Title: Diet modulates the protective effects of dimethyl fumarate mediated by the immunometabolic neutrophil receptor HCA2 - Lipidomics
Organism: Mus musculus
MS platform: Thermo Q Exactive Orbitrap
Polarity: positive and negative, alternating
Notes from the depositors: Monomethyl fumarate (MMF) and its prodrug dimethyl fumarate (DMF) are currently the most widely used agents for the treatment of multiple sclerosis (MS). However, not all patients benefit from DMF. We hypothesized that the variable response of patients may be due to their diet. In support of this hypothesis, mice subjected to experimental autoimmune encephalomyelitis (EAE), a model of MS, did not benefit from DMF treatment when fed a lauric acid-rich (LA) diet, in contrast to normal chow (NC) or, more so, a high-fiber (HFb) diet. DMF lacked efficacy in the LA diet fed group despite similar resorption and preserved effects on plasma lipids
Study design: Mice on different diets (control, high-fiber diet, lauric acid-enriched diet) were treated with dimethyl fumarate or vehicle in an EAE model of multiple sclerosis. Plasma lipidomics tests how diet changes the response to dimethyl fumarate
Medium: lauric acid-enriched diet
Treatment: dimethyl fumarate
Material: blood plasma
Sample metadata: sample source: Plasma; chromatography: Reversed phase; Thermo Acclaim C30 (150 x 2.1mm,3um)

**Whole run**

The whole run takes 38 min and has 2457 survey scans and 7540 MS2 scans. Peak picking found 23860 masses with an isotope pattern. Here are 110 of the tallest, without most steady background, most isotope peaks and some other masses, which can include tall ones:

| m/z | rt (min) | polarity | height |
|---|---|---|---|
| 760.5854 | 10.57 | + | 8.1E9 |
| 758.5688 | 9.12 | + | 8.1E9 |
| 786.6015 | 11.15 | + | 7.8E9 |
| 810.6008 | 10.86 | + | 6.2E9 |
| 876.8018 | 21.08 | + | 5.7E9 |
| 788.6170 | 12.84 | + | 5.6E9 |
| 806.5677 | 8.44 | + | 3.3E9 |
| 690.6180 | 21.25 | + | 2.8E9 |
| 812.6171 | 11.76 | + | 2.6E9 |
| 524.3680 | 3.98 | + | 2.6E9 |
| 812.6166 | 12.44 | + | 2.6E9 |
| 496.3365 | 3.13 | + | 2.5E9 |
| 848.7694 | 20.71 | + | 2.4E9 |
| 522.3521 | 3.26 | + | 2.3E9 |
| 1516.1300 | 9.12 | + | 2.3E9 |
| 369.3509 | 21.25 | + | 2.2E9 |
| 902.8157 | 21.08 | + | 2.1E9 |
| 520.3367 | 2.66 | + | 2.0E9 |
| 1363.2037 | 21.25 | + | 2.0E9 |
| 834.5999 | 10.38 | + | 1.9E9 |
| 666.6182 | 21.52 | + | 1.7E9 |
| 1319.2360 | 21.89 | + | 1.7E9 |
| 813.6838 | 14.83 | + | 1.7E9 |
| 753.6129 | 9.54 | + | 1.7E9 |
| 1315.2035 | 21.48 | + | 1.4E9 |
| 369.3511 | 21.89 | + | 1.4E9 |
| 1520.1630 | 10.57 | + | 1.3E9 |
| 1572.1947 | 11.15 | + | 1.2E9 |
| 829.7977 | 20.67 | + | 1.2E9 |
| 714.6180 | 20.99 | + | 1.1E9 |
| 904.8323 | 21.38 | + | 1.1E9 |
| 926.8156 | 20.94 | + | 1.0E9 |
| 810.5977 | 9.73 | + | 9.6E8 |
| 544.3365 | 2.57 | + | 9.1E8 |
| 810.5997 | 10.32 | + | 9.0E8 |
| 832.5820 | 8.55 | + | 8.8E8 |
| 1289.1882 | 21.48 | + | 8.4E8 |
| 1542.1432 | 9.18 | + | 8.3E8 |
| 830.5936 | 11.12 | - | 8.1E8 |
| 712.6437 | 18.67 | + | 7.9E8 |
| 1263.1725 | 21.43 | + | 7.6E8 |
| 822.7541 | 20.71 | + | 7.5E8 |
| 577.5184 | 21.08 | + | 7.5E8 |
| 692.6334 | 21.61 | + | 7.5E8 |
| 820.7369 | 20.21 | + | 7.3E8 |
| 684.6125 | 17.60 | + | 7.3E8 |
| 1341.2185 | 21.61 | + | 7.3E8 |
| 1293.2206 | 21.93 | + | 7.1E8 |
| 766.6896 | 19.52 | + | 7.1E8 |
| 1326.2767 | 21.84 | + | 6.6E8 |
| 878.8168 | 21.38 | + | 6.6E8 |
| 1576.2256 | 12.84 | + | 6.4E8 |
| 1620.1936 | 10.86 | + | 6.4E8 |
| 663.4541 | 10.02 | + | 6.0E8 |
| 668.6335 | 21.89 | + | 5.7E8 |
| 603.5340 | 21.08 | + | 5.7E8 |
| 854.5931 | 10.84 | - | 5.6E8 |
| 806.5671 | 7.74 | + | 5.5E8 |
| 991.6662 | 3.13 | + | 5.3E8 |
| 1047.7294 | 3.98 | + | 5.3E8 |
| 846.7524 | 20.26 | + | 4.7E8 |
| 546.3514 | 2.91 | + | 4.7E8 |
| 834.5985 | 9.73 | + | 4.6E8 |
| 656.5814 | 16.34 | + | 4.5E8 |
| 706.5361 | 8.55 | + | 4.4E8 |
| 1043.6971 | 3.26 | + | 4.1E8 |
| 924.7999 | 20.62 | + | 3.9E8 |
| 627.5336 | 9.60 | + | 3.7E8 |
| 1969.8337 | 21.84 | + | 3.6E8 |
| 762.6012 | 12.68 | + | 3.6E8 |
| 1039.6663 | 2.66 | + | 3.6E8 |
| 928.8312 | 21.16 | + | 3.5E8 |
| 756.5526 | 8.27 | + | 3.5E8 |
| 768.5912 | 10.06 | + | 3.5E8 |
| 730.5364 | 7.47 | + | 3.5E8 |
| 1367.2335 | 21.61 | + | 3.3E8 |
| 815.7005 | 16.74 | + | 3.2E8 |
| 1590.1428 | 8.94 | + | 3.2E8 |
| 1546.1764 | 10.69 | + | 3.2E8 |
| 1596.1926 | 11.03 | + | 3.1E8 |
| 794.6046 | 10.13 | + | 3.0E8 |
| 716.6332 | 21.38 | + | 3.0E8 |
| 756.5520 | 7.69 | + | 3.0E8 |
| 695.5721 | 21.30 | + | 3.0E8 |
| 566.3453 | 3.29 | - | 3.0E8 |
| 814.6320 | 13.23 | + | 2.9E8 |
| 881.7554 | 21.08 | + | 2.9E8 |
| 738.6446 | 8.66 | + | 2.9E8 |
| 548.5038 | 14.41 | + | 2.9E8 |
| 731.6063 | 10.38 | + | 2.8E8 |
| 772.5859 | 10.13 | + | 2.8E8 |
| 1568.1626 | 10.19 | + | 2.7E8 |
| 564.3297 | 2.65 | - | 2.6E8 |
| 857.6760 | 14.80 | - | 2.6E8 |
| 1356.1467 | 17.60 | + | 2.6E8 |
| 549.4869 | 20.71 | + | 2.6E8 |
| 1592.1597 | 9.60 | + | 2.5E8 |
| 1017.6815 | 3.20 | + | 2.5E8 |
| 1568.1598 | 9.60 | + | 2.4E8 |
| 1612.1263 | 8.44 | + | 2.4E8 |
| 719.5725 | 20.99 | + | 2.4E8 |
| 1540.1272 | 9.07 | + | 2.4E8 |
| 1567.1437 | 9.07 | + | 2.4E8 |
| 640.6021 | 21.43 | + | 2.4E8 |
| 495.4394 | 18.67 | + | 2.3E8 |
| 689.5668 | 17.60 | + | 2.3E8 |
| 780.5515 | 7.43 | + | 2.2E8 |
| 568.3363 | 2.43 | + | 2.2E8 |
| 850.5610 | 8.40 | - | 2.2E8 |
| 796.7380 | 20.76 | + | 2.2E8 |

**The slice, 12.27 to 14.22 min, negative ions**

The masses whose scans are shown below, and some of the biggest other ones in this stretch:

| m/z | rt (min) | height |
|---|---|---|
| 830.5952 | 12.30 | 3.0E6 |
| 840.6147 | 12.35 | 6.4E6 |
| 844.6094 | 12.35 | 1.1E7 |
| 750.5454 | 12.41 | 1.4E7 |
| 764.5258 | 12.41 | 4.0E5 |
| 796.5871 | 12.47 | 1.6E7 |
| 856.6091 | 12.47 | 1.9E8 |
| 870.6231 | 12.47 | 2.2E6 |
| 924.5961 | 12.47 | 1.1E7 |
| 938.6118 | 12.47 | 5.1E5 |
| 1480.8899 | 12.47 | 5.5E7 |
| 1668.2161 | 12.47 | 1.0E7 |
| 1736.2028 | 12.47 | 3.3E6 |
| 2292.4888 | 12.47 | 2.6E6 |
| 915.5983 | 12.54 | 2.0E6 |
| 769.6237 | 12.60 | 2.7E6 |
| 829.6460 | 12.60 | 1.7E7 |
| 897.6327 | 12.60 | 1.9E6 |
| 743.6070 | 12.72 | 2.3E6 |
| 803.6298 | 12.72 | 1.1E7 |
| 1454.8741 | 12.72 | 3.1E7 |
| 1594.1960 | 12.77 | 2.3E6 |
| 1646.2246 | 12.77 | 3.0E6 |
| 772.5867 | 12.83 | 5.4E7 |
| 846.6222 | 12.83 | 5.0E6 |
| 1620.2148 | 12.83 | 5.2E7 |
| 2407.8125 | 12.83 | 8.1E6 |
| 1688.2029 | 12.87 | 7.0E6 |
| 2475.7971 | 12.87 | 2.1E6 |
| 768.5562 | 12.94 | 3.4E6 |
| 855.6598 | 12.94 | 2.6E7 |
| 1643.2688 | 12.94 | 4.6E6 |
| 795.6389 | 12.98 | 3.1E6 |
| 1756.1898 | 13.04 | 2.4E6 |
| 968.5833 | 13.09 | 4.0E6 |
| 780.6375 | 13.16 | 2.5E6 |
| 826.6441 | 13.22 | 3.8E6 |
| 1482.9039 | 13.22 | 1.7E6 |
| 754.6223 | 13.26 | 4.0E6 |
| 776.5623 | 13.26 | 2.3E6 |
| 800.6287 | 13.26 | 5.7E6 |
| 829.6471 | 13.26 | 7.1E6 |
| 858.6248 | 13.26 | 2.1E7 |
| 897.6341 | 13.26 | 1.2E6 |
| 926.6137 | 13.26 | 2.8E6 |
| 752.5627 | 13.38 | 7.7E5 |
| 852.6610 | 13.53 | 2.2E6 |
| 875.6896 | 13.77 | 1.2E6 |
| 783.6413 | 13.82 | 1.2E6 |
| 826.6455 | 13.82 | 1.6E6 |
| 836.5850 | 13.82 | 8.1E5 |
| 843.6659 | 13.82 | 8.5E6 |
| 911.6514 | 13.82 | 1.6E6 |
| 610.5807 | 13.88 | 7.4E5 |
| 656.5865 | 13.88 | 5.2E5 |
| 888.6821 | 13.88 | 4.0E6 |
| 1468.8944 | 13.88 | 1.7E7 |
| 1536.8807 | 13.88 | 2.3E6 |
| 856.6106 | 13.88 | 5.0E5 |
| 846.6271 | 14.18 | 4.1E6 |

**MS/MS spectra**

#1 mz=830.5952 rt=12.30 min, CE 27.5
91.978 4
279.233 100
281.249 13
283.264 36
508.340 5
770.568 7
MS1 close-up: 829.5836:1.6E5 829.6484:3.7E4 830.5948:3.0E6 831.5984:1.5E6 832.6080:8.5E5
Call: Lipid: PC 36:2 (C44H84NO8P, [M+HCOO]-). Sum composition; the individual chains are not resolved.
Fragment ions:
770.568 = C43H81NO8P- loss of C2H4O2
508.340 = C25H51NO7P-
283.264 = C18H35O2-
281.249 = C18H33O2-
279.233 = C18H31O2-

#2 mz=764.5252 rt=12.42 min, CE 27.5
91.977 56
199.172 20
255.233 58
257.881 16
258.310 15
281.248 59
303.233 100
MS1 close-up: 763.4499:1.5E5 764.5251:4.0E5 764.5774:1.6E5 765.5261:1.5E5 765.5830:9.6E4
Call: Ion C43H75NO8P-, likely [M-H]- of C43H76NO8P; structure open. Confidence 0.98. Likely class: Glycerophospholipids.
Fragment ions:
303.233 = C20H31O2-
281.248 = C18H33O2-
255.233 = C16H31O2-
199.172 = C12H23O2-

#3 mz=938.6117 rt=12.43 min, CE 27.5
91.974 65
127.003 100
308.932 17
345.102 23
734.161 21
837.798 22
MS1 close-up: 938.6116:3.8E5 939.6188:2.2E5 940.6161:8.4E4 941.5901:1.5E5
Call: Composition C49H90NNaO12P-; not identified further. This ion alone may not settle the call. Confidence 0.90.

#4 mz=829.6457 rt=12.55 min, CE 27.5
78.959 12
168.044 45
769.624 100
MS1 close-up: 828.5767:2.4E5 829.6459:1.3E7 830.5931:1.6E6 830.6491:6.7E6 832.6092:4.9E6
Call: [M+HCOO]- of SM 40:2;O2, C45H89N2O6P (rule-based lipid annotation).
Fragment ions:
769.624 = C44H86N2O6P- loss of C2H4O2
168.044 = C4H11NO4P-
78.959 = O3P-

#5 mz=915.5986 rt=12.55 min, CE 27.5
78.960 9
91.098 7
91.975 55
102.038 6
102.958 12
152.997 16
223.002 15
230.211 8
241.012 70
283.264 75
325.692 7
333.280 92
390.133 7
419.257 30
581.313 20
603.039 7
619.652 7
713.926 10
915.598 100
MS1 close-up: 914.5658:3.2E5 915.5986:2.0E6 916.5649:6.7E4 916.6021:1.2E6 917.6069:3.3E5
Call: Level 3: PI 18:0_22:3 | C49H89O13P | [M-H]-.
Fragment ions:
915.598 = C49H88O13P- (precursor)
581.313 = C27H50O11P-
333.280 = C22H37O2-
283.264 = C18H35O2-
241.012 = C6H10O8P-
152.997 = C3H6O5P-
102.958 = C2O3P-
78.960 = O3P-

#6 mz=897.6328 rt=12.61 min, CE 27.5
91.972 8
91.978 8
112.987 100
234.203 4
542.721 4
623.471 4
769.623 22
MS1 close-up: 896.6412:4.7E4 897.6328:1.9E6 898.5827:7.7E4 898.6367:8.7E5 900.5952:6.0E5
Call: Appears at about the same time as scan 4, and together they fit one molecule, C45H89N2O6P, as [M+HCOO]- there and [M+HCOO+HCOONa]- here. That would make the ion C47H91N2NaO10P-.

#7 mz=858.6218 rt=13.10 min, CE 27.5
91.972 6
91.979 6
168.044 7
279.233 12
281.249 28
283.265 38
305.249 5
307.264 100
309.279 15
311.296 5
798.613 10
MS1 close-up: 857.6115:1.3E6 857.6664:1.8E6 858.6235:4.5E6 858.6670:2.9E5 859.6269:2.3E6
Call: Lipid: PC 38:2 (C46H88NO8P, [M+HCOO]-).
Fragment ions:
311.296 = C20H39O2-
309.279 = C20H37O2-
307.264 = C20H35O2-
305.249 = C20H33O2-
283.265 = C18H35O2-
281.249 = C18H33O2-
279.233 = C18H31O2-
168.044 = C4H11NO4P-

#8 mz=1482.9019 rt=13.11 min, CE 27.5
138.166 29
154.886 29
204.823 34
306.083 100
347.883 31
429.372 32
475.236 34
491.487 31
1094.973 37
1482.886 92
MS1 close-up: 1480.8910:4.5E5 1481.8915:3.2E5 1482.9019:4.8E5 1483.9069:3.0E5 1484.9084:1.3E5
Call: Ion formula probably C73H132N3O27-. Confidence 0.71. Likely class: Sphingolipids. A better scan would help confirm this.
Chance of each structure for C73H133N3O27 [M-H]-:
14% CCCCCCCCCCCCCC=CC(O)C(COC1OC(CO)C(OC2OC(CO)C(OC3OC(CO)C(O)C(O)C3NC(C)=O)C(OC3(C(=O)O)CC(O)C(NC(=O)CO)C(C(O)C(O)CO)O3)C2O)C(O)C1O)NC(=O)CCCCCCCCCCCCCCCCCCCCCCC
3% GM2 t18:0/24:1, CCCCCCCCC=CCCCCCCCCCCCCCC(=O)NC(COC1OC(CO)C(OC2OC(CO)C(OC3OC(CO)C(O)C(O)C3NC(C)=O)C(OC3(C(=O)O)CC(O)C(NC(C)=O)C(C(O)C(O)CO)O3)C2O)C(O)C1O)C(O)C(O)CCCCCCCCCCCCCC
83% something else
Fragment ions:
491.487 = C33H63O2-

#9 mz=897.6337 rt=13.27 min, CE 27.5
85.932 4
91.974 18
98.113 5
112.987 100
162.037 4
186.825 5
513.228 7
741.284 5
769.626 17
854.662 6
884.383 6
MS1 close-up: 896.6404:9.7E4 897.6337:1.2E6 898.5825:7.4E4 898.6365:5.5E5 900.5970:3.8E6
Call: Composition C47H91N2NaO10P-; not identified further. This ion alone may not settle the call. Confidence 0.92.
Fragment ions:
513.228 = C23H39NaO9P-

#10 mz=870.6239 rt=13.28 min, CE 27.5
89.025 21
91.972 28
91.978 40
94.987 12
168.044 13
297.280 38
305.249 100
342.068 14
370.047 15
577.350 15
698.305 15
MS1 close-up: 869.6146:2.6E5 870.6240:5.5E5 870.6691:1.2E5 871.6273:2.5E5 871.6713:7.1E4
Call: Composition C48H89NO10P-; not identified further. Confidence 0.99. Likely class: Glycerophospholipids.
Fragment ions:
577.350 = C29H54O9P-
305.249 = C20H33O2-
297.280 = C19H37O2-
168.044 = C4H11NO4P-
89.025 = C3H5O3-

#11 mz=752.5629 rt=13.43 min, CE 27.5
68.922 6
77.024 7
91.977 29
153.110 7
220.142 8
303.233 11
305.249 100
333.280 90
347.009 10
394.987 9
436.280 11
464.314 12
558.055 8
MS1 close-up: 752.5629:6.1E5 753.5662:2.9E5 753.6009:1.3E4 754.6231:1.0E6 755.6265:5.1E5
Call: Ion C43H79NO7P-, likely [M-H]- of C43H80NO7P; structure open. Confidence 0.93. Likely class: Glycerophospholipids.
Fragment ions:
464.314 = C23H47NO6P-
333.280 = C22H37O2-
305.249 = C20H33O2-
303.233 = C20H31O2-
77.024 = C2H5O3-

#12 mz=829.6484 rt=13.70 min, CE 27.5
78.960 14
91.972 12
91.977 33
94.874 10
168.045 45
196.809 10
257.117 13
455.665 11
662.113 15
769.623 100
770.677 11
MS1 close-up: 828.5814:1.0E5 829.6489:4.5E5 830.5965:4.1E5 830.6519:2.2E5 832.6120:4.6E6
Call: Composition C46H90N2O8P-; not identified further. Confidence 0.98.
Fragment ions:
769.623 = C44H86N2O6P- loss of C2H4O2
78.960 = O3P-

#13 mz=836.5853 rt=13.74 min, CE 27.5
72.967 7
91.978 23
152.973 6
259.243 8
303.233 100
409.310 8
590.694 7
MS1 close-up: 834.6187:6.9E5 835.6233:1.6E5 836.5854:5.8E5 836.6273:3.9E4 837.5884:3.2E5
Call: Ion C47H83NO9P-, likely [M+HCOO]- of C46H82NO7P; structure open. Confidence 0.78. Likely class: Glycerophospholipids. A better scan would help confirm this.
Fragment ions:
303.233 = C20H31O2-
259.243 = C19H31-

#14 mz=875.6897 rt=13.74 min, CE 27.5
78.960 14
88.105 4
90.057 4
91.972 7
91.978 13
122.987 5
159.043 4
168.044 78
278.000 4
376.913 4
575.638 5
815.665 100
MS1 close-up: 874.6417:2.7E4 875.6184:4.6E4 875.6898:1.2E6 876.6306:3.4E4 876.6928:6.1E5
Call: Likely the lipid SM 42:1;O3 (C47H95N2O7P, [M+HCOO]-). Confidence 0.83.
Fragment ions:
815.665 = C46H92N2O7P- loss of C2H4O2
168.044 = C4H11NO4P-
122.987 = C2H4O4P-
90.057 = C3H8NO2-
78.960 = O3P-

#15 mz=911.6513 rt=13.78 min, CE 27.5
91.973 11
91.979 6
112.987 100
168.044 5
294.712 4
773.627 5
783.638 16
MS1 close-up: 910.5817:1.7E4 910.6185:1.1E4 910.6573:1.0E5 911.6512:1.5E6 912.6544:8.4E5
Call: Ion formula probably C48H93N2NaO10P-. This ion alone may not settle the call. Confidence 0.79.

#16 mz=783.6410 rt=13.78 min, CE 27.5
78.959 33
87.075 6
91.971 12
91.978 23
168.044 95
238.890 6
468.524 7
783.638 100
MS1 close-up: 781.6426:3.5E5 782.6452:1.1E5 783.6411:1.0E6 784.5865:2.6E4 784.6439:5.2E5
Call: Appears at about the same time as scan 15, whose fragments include this mass, so it may be a piece formed before the scan. From this scan alone: Ion formula probably C45H88N2O6P-. This ion alone may not settle the call. Confidence 0.76.
Fragment ions:
783.638 = C45H88N2O6P- (precursor)
168.044 = C4H11NO4P-
78.959 = O3P-

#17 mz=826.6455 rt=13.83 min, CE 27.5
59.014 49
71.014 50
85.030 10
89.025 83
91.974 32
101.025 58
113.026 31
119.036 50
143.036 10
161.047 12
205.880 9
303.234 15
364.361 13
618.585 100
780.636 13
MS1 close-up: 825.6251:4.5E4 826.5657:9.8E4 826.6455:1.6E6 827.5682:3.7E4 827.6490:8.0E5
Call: Ion formula probably C47H88NO10-. This ion alone may not settle the call. Confidence 0.84.
Fragment ions:
780.636 = C46H86NO8- loss of CH2O2
618.585 = C40H76NO3-
364.361 = C24H46NO-
303.234 = C20H31O2-
161.047 = C6H9O5-
143.036 = C6H7O4-
119.036 = C4H7O4-
113.026 = C5H5O3-
101.025 = C4H5O3-
89.025 = C3H5O3-
85.030 = C4H5O2-
71.014 = C3H3O2-
59.014 = C2H3O2-

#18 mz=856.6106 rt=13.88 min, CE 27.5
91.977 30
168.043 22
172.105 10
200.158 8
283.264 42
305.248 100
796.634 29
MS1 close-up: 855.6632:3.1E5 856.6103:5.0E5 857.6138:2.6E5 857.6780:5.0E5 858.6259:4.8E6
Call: Ion C47H87NO10P-, likely [M+HCOO]- of C46H86NO8P; structure open. Confidence 0.96. Likely class: Glycerophospholipids.
Fragment ions:
305.248 = C20H33O2-
283.264 = C18H35O2-
168.043 = C4H11NO4P-

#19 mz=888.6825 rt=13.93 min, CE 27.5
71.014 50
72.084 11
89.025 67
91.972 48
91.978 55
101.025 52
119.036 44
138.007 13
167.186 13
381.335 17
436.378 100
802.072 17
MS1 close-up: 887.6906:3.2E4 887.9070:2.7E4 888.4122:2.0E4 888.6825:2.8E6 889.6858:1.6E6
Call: Ion formula probably C49H94NO12-. A better scan would help confirm this. Confidence 0.70.
Fragment ions:
436.378 = C27H50NO3-
381.335 = C24H45O3-
119.036 = C4H7O4-
101.025 = C4H5O3-
89.025 = C3H5O3-
71.014 = C3H3O2-

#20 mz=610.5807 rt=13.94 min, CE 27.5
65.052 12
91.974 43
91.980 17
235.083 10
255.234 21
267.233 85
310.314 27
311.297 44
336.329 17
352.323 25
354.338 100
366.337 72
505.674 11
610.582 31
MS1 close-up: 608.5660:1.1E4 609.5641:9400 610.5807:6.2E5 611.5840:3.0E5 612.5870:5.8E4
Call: Ion formula probably C38H76NO4-. This ion alone may not settle the call. Confidence 0.54.
Fragment ions:
610.582 = C38H76NO4- (precursor)
366.337 = C23H44NO2-
354.338 = C22H44NO2-
352.323 = C22H42NO2-
336.329 = C22H42NO-
311.297 = C20H39O2-
310.314 = C20H40NO-
267.233 = C17H31O2-
255.234 = C16H31O2-

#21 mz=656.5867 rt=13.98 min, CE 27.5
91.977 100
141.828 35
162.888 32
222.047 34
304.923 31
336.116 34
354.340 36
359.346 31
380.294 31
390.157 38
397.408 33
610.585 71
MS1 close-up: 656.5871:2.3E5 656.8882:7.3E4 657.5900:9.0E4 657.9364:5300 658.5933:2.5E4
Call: Ion formula probably C39H78NO6-. A better scan would help confirm this. Some main peaks are unassigned, so the spectrum may be mixed.

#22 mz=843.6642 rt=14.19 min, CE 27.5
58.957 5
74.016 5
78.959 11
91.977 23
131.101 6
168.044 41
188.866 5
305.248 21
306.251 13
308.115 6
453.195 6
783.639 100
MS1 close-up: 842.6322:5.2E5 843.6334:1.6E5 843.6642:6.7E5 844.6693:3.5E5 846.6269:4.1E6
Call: Ion formula probably C47H92N2O8P-. Confidence 0.87. Likely class: Sphingolipids.
Fragment ions:
783.639 = C45H88N2O6P- loss of C2H4O2
168.044 = C4H11NO4P-
78.959 = O3P-

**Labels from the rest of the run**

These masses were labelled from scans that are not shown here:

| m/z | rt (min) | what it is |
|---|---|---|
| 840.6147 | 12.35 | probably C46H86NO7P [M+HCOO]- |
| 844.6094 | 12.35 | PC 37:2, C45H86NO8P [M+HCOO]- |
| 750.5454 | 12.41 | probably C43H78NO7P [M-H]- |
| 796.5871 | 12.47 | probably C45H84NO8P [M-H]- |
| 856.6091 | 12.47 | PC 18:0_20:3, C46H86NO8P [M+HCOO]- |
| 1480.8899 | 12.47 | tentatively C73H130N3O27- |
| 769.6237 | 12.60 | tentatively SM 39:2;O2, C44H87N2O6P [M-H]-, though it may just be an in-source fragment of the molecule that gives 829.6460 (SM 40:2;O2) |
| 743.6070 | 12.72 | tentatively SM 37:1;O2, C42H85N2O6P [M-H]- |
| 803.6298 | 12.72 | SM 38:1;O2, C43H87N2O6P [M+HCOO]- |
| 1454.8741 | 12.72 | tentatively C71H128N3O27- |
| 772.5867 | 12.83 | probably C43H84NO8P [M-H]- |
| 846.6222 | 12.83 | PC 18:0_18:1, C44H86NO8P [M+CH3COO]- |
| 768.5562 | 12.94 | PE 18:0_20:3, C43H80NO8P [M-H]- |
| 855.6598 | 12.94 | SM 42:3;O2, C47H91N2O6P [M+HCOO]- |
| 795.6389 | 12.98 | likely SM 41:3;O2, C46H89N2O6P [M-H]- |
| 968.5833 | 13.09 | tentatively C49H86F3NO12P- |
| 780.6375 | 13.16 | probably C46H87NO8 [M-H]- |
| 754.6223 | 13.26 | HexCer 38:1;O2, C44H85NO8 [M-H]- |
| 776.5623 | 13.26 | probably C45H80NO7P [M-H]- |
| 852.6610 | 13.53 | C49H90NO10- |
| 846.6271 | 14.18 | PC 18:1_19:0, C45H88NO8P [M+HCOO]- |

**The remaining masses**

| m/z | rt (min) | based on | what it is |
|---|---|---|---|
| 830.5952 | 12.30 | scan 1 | PC 36:2, C44H84NO8P [M+HCOO]- |
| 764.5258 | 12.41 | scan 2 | probably C43H76NO8P [M-H]- |
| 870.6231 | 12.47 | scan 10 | C48H89NO10P- |
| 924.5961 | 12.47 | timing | probably [M+HCOO+HCOONa]- of the molecule that gives 856.6091 (PC 18:0_20:3) |
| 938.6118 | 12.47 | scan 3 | probably C49H90NNaO12P- |
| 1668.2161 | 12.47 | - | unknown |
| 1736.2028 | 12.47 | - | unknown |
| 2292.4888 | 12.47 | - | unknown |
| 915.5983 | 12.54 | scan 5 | PI 18:0_22:3, C49H89O13P [M-H]- |
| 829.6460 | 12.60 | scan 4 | SM 40:2;O2, C45H89N2O6P [M+HCOO]- |
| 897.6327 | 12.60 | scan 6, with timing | probably [M+HCOO+HCOONa]- of the molecule that gives 829.6460 (SM 40:2;O2) |
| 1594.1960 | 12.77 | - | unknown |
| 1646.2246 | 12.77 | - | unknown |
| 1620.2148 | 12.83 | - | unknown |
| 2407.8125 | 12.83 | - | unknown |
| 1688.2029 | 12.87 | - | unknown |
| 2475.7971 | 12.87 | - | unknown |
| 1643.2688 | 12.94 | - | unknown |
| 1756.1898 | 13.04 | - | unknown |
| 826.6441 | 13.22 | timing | probably [M+HCOO]- of the molecule that gives 780.6375 (C46H87NO8) |
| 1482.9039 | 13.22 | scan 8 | tentatively C73H132N3O27- |
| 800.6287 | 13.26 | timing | probably [M+HCOO]- of the molecule that gives 754.6223 (HexCer 38:1;O2) |
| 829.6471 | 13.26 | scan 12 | C46H90N2O8P- |
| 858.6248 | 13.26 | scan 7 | PC 38:2, C46H88NO8P [M+HCOO]- |
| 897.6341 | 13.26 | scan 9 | probably C47H91N2NaO10P- |
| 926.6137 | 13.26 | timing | probably [M+HCOO+HCOONa]- of the molecule that gives 858.6248 (PC 38:2) |
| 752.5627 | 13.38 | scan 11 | probably C43H80NO7P [M-H]- |
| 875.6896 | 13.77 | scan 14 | likely SM 42:1;O3, C47H95N2O7P [M+HCOO]- |
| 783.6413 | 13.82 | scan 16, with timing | C45H88N2O6P-, probably an in-source fragment of the molecule that gives 843.6659 (tentatively C47H92N2O8P-) |
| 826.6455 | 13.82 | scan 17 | tentatively C47H88NO10- |
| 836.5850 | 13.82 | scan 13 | probably C46H82NO7P [M+HCOO]- |
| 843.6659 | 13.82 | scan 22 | tentatively C47H92N2O8P- |
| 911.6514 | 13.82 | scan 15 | tentatively C48H93N2NaO10P- |
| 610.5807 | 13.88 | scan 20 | tentatively C38H76NO4- |
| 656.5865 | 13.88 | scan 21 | tentatively C39H78NO6- (the spectrum may be mixed) |
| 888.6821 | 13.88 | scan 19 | tentatively C49H94NO12- |
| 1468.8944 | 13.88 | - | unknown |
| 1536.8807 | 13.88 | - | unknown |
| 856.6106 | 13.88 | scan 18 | probably C46H86NO8P [M+HCOO]- |

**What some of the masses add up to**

- At 12.47 min, 2 masses probably come from one molecule, PC 18:0_20:3 (C46H86NO8P): 856.6091 [M+HCOO]- and 924.5961 [M+HCOO+HCOONa]-.
- At 12.60 min, 2 masses probably come from one molecule, SM 40:2;O2 (C45H89N2O6P): 829.6460 [M+HCOO]- and 897.6327 [M+HCOO+HCOONa]-.
- At 13.16 min, 2 masses probably come from one molecule, C46H87NO8: 780.6375 [M-H]- and 826.6441 [M+HCOO]-.
- At 13.26 min, 2 masses probably come from one molecule, PC 38:2 (C46H88NO8P): 858.6248 [M+HCOO]- and 926.6137 [M+HCOO+HCOONa]-.
- At 13.26 min, 2 masses probably come from one molecule, HexCer 38:1;O2 (C44H85NO8): 754.6223 [M-H]- and 800.6287 [M+HCOO]-.